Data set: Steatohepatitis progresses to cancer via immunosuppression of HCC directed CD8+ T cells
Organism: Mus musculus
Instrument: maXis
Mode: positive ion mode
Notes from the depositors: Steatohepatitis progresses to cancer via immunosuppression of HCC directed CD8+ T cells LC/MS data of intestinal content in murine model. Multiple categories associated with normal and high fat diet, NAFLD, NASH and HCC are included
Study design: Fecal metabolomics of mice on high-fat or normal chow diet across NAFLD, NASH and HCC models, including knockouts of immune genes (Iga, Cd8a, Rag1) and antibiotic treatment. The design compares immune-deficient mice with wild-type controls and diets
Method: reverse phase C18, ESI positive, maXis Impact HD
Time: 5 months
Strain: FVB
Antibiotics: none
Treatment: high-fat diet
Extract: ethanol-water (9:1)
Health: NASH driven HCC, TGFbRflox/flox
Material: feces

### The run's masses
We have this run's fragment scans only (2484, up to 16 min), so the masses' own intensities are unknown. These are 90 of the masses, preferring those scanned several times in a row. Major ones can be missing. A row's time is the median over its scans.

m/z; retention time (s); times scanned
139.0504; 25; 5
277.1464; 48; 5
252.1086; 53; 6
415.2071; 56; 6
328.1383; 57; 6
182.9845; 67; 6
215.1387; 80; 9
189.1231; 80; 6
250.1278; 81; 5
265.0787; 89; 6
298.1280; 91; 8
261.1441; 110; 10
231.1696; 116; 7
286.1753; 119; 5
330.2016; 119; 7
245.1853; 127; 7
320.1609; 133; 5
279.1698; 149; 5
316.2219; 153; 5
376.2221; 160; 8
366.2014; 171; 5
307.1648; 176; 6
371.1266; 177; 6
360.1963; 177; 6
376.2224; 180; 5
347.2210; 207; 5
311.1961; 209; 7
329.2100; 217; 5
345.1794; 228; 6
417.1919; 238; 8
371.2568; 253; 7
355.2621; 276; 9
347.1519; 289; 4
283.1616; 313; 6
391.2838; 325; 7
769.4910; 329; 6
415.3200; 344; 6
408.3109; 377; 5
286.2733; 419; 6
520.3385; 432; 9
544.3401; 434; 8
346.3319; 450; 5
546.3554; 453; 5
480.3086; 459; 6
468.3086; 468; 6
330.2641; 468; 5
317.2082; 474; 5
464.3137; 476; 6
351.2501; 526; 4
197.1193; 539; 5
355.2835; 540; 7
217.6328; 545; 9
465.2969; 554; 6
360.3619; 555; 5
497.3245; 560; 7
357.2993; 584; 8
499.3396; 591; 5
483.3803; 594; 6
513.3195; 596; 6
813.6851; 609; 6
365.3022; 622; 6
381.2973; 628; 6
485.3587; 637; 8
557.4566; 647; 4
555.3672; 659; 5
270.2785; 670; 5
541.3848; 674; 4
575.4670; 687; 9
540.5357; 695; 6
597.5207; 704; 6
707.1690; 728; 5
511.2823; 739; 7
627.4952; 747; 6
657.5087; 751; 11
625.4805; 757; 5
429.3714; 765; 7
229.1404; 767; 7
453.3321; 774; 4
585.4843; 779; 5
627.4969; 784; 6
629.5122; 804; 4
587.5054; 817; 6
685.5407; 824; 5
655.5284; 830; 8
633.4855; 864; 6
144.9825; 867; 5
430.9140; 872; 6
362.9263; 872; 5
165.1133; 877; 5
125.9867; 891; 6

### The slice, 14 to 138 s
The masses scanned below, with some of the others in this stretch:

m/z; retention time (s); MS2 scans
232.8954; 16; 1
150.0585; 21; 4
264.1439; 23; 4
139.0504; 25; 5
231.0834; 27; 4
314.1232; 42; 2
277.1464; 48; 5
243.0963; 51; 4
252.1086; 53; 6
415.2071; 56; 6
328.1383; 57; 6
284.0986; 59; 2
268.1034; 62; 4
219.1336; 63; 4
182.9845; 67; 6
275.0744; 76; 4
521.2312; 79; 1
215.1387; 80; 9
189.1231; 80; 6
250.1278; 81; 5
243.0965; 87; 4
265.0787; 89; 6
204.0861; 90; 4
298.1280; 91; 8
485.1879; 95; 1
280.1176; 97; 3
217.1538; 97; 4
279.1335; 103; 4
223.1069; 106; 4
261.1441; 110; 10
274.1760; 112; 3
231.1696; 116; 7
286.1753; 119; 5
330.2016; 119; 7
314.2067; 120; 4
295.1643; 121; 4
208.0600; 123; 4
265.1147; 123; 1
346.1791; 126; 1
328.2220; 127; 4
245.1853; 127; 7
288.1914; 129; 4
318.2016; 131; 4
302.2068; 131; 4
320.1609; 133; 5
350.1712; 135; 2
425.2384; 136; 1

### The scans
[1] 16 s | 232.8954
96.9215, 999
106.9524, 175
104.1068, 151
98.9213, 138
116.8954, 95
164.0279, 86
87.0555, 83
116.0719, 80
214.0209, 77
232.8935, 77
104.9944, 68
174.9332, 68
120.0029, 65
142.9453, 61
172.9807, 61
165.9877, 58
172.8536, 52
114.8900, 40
Reads as inorganic or metal-containing ion.

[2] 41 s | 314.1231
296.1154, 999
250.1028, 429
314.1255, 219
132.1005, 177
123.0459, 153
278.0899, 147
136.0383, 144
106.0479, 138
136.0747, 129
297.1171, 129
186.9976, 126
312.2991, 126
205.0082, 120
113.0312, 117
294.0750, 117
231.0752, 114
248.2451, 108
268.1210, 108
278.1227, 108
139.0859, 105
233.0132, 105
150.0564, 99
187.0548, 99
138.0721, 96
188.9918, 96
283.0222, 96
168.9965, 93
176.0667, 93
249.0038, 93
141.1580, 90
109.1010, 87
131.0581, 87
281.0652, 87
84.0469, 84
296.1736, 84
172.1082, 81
Ion formula probably C14H20NO7+. A better scan would help confirm this.

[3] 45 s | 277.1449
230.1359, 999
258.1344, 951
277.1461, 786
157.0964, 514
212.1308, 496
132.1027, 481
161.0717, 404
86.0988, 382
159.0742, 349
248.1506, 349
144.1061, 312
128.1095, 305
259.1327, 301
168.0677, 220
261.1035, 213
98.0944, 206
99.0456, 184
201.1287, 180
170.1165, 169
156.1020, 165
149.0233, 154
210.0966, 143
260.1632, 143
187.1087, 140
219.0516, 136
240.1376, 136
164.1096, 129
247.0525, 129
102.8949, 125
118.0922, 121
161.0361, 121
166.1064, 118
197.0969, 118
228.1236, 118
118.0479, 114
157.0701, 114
Small ions: 132.1027 C6H14NO2+.

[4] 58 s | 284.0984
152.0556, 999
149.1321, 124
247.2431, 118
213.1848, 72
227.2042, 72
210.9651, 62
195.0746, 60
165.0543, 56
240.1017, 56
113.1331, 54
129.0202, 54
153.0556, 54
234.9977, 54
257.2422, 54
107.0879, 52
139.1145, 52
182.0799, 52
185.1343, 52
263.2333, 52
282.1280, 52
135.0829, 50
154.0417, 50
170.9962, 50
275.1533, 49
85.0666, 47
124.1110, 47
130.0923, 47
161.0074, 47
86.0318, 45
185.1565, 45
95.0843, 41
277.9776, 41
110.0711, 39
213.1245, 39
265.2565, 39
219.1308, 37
Composition C10H14N5O5+; not identified further.
Annotated peaks: 152.0556 C4H10NO5+

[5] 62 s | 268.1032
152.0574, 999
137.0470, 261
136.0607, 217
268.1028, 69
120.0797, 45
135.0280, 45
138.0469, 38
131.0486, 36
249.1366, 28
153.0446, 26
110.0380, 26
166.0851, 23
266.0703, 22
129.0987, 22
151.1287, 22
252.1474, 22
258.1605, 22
Likely formula C10H13N5O4 ([M+H]+, ion C10H14N5O4+). Likely class: Purine nucleosides.
Annotated peaks: 268.1028 C10H14N5O4+ (precursor); 152.0574 C5H6N5O+; 137.0470 C7H7NO2+•; 136.0607 C4H10NO4+
Chance of each structure for C10H13N5O4 [M+H]+: 2'-Deoxyguanosine, N=c1nc(O)c2ncn(C3CC(O)C(CO)O3)c2[nH]1, p=0.20; Nc1nc(=O)c2ncn(C3OC(CO)CC3O)c2[nH]1, p=0.03; not listed, p=0.77

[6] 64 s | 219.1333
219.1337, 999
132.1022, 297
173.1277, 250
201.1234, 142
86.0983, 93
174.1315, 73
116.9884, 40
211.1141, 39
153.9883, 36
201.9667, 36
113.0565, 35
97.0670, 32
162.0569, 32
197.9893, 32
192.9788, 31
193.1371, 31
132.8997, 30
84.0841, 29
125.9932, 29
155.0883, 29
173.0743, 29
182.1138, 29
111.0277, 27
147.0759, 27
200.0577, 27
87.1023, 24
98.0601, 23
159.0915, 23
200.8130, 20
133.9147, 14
Likely formula C9H18N2O4 ([M+H]+, ion C9H19N2O4+). Likely class: Carboxylic acids and derivatives.
Annotated peaks: 219.1337 C9H19N2O4+ (precursor); 201.1234 C9H17N2O3+ (loss of H2O); 173.1277 C8H17N2O2+ (loss of CH2O2); 147.0759 C5H11N2O3+ (loss of C4H8O); 132.1022 C6H14NO2+ (loss of C3H5NO2); 98.0601 C5H8NO+
Chance of each structure for C9H18N2O4 [M+H]+: Serylleucine, CC(C)CC(NC(=O)C(N)CO)C(=O)O, p=0.20; CC(C)CC(NC(=O)C(O)CN)C(=O)O, p=0.06; not listed, p=0.74

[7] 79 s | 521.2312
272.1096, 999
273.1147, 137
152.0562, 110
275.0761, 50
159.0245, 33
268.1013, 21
Ion formula probably C20H38N2NaO12+. Another ion of the same compound would help confirm this.
Annotated peaks: 275.0761 C11H15O8+; 272.1096 C10H19NNaO6+; 152.0562 C4H10NO5+

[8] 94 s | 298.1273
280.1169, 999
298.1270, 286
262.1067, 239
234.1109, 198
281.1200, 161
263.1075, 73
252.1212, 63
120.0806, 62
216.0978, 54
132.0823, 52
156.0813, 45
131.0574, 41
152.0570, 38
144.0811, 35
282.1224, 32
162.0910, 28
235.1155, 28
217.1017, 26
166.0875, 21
Likely formula C14H19NO6 ([M+H]+, ion C14H20NO6+). Likely class: Carboxylic acids and derivatives.
Annotated peaks: 298.1270 C14H20NO6+ (precursor); 280.1169 C14H18NO5+ (loss of H2O); 262.1067 C14H16NO4+ (loss of 2 H2O); 156.0813 C11H10N+; 120.0806 C8H10N+
Chance of each structure for C14H19NO6 [M+H]+: O=C(O)C(Cc1ccccc1)NCC1(O)OCC(O)C1O, p=0.24; O=C(O)C(Cc1ccccc1)NCC(=O)C(O)C(O)CO, p=0.19; not listed, p=0.57

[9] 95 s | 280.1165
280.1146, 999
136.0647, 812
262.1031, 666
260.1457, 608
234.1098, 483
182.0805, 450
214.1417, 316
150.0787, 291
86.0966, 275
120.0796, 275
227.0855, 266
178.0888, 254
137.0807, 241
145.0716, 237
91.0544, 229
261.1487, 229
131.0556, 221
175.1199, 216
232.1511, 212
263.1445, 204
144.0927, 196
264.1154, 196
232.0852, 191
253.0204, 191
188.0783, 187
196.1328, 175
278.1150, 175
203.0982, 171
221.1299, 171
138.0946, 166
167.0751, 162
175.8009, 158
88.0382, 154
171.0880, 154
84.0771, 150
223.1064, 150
Small ions: 91.0544 C7H7+, 86.0966 C5H12N+. Possible markers: 91.0544 (benzyl or tropylium), 86.0966 (leucine or isoleucine immonium).

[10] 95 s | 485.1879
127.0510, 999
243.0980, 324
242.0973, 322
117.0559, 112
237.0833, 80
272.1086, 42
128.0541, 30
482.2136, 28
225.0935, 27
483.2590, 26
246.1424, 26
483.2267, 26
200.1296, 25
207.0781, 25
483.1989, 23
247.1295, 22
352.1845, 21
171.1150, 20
Ion formula probably C20H29N4O10+. Another ion of the same compound would help confirm this.
Annotated peaks: 272.1086 C7H18N3O8+; 243.0980 C10H15N2O5+; 237.0833 C6H13N4O6+; 127.0510 C5H7N2O2+

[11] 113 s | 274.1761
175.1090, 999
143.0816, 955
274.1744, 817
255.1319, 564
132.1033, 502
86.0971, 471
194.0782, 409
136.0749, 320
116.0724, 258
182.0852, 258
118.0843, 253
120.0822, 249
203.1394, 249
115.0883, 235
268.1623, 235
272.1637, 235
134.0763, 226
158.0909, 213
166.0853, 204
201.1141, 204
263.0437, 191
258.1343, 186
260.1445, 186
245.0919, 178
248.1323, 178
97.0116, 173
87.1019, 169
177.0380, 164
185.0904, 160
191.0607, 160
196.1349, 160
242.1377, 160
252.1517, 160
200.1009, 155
Small ions: 143.0816 C6H11N2O2+, 86.0971 C5H12N+. Possible markers: 86.0971 (leucine or isoleucine immonium).

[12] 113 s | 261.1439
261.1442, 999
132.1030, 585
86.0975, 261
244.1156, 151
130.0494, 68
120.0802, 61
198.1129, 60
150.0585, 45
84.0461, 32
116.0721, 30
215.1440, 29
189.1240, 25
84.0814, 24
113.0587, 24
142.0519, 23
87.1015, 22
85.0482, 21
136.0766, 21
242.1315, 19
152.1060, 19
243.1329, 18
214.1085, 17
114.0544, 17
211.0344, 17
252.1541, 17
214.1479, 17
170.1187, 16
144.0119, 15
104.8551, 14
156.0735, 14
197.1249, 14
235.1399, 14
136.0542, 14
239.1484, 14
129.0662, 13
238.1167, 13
Composition C11H21N2O5+; not identified further. A better scan would help confirm this.

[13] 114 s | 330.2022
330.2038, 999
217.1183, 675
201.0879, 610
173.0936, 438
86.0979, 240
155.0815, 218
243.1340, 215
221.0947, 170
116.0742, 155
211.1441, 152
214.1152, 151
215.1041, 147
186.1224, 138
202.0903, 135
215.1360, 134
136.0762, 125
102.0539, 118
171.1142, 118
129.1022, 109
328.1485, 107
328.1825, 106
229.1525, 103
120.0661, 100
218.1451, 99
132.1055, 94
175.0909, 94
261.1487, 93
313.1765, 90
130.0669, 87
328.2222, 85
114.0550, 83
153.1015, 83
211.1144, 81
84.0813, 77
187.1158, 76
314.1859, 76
Ion formula probably C15H28N3O5+. A better scan would help confirm this.

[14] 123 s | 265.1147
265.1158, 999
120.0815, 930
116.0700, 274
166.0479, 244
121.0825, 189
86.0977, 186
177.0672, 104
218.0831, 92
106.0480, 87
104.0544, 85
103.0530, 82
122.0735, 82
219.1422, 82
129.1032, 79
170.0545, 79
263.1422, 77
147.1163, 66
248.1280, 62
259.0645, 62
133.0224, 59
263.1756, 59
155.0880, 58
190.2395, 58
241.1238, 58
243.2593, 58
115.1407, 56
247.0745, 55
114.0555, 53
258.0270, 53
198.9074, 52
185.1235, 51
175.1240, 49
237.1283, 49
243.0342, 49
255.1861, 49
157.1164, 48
Ion formula probably C11H18N2NaO4+. Another ion of the same compound would help confirm this.
Annotated peaks: 265.1158 C11H18N2NaO4+ (precursor); 166.0479 C6H9NNaO3+ (loss of C5H9NO); 129.1032 C6H13N2O+; 120.0815 C8H10N+; 116.0700 C5H10NO2+; 114.0555 C5H8NO2+

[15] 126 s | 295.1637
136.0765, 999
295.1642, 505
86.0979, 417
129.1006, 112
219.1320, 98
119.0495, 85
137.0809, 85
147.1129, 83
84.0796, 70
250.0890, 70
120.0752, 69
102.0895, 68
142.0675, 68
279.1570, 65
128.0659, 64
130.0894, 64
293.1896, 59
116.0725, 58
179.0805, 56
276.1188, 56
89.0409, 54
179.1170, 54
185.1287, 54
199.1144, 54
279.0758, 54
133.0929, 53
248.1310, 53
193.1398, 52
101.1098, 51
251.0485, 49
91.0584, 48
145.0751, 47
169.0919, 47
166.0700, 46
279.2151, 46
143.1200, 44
Likely formula C15H22N2O4 ([M+H]+, ion C15H23N2O4+). Likely class: Carboxylic acids and derivatives.
Annotated peaks: 295.1642 C15H23N2O4+ (precursor); 185.1287 C9H17N2O2+; 179.1170 C10H15N2O+; 147.1129 C6H15N2O2+; 145.0751 C9H9N2+; 136.0765 C8H10NO+; 119.0495 C8H7O+
Chance of each structure for C15H22N2O4 [M+H]+: H-Tyr-Leu-OH, CC(C)CC(NC(=O)C(N)Cc1ccc(O)cc1)C(=O)O, p=0.10; H-Leu-Tyr-OH, CC(C)CC(N)C(=O)NC(Cc1ccc(O)cc1)C(=O)O, p=0.08; H-Tyr-Ile-OH, CCC(C)C(NC(=O)C(N)Cc1ccc(O)cc1)C(=O)O, p=0.05; CCCCC(NC(=O)C(N)Cc1ccc(O)cc1)C(=O)O, p=0.04; not listed, p=0.73

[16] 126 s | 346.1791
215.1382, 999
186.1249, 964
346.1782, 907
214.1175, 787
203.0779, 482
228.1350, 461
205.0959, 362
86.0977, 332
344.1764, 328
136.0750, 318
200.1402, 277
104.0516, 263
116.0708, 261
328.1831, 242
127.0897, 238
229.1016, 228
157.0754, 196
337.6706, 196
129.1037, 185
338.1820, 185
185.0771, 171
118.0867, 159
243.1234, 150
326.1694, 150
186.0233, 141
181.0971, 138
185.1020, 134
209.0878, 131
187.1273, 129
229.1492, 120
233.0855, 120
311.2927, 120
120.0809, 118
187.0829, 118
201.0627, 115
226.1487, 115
Small ions: 157.0754 C10H9N2+, 120.0809 C8H10N+, 118.0867 C5H12NO2+, 116.0708 C5H10NO2+.

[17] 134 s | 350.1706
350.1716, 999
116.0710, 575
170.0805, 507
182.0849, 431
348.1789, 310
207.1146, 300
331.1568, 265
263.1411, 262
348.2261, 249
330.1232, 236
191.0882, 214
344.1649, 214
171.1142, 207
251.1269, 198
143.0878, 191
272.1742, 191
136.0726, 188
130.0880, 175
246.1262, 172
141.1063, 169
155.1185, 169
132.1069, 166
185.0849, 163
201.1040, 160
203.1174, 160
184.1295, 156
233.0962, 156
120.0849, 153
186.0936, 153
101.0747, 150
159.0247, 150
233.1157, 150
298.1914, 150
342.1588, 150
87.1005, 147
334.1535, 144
Composition C17H24N3O5+; not identified further. A better scan would help confirm this.

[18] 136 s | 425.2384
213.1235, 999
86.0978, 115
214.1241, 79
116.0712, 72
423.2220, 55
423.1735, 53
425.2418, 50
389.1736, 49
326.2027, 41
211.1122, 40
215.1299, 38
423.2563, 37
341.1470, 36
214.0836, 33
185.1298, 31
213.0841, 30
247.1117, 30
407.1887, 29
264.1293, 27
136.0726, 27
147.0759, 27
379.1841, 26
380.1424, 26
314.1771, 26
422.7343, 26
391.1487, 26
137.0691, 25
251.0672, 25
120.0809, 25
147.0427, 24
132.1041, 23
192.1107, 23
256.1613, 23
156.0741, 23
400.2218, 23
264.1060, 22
Composition C20H33N4O6+; not identified further. Likely class: Polypeptides.
Annotated peaks: 425.2418 C20H33N4O6+ (precursor); 213.1235 C10H17N2O3+; 211.1122 C15H15O+; 116.0712 C5H10NO2+

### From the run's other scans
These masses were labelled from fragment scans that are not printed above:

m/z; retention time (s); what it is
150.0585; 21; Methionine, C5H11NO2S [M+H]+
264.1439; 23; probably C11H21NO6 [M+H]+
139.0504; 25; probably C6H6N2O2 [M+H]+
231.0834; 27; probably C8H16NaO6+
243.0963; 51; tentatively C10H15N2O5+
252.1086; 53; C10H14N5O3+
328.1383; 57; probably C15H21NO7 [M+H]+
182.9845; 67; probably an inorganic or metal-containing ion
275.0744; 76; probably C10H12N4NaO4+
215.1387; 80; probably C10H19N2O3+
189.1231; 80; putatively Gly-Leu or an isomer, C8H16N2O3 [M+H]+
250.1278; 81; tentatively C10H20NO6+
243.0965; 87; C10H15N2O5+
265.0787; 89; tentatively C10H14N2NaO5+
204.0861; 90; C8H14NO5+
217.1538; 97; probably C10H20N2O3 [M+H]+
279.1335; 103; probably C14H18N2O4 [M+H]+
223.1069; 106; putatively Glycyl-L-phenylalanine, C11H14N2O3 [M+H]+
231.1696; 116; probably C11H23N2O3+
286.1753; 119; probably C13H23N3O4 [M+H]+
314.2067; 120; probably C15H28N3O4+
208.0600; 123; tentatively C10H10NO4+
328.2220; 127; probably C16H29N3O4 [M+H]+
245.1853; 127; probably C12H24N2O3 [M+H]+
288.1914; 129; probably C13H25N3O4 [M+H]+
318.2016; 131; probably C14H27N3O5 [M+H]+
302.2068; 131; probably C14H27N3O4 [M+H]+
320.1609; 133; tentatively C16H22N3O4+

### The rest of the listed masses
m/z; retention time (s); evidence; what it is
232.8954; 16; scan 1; probably an inorganic or metal-containing ion
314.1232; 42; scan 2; tentatively C14H20NO7+
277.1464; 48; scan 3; unknown
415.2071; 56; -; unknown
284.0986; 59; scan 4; C10H14N5O5+
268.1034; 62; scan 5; probably C10H13N5O4 [M+H]+
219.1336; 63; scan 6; probably C9H18N2O4 [M+H]+
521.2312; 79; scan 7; tentatively C20H38N2NaO12+
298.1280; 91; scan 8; probably C14H19NO6 [M+H]+
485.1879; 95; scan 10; tentatively C20H29N4O10+
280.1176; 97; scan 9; unknown
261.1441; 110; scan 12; probably C11H21N2O5+
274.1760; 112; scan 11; unknown
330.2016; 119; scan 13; tentatively C15H28N3O5+
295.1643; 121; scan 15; probably C15H22N2O4 [M+H]+
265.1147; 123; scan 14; tentatively C11H18N2NaO4+
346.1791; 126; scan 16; unknown
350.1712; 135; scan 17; probably C17H24N3O5+
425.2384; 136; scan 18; C20H33N4O6+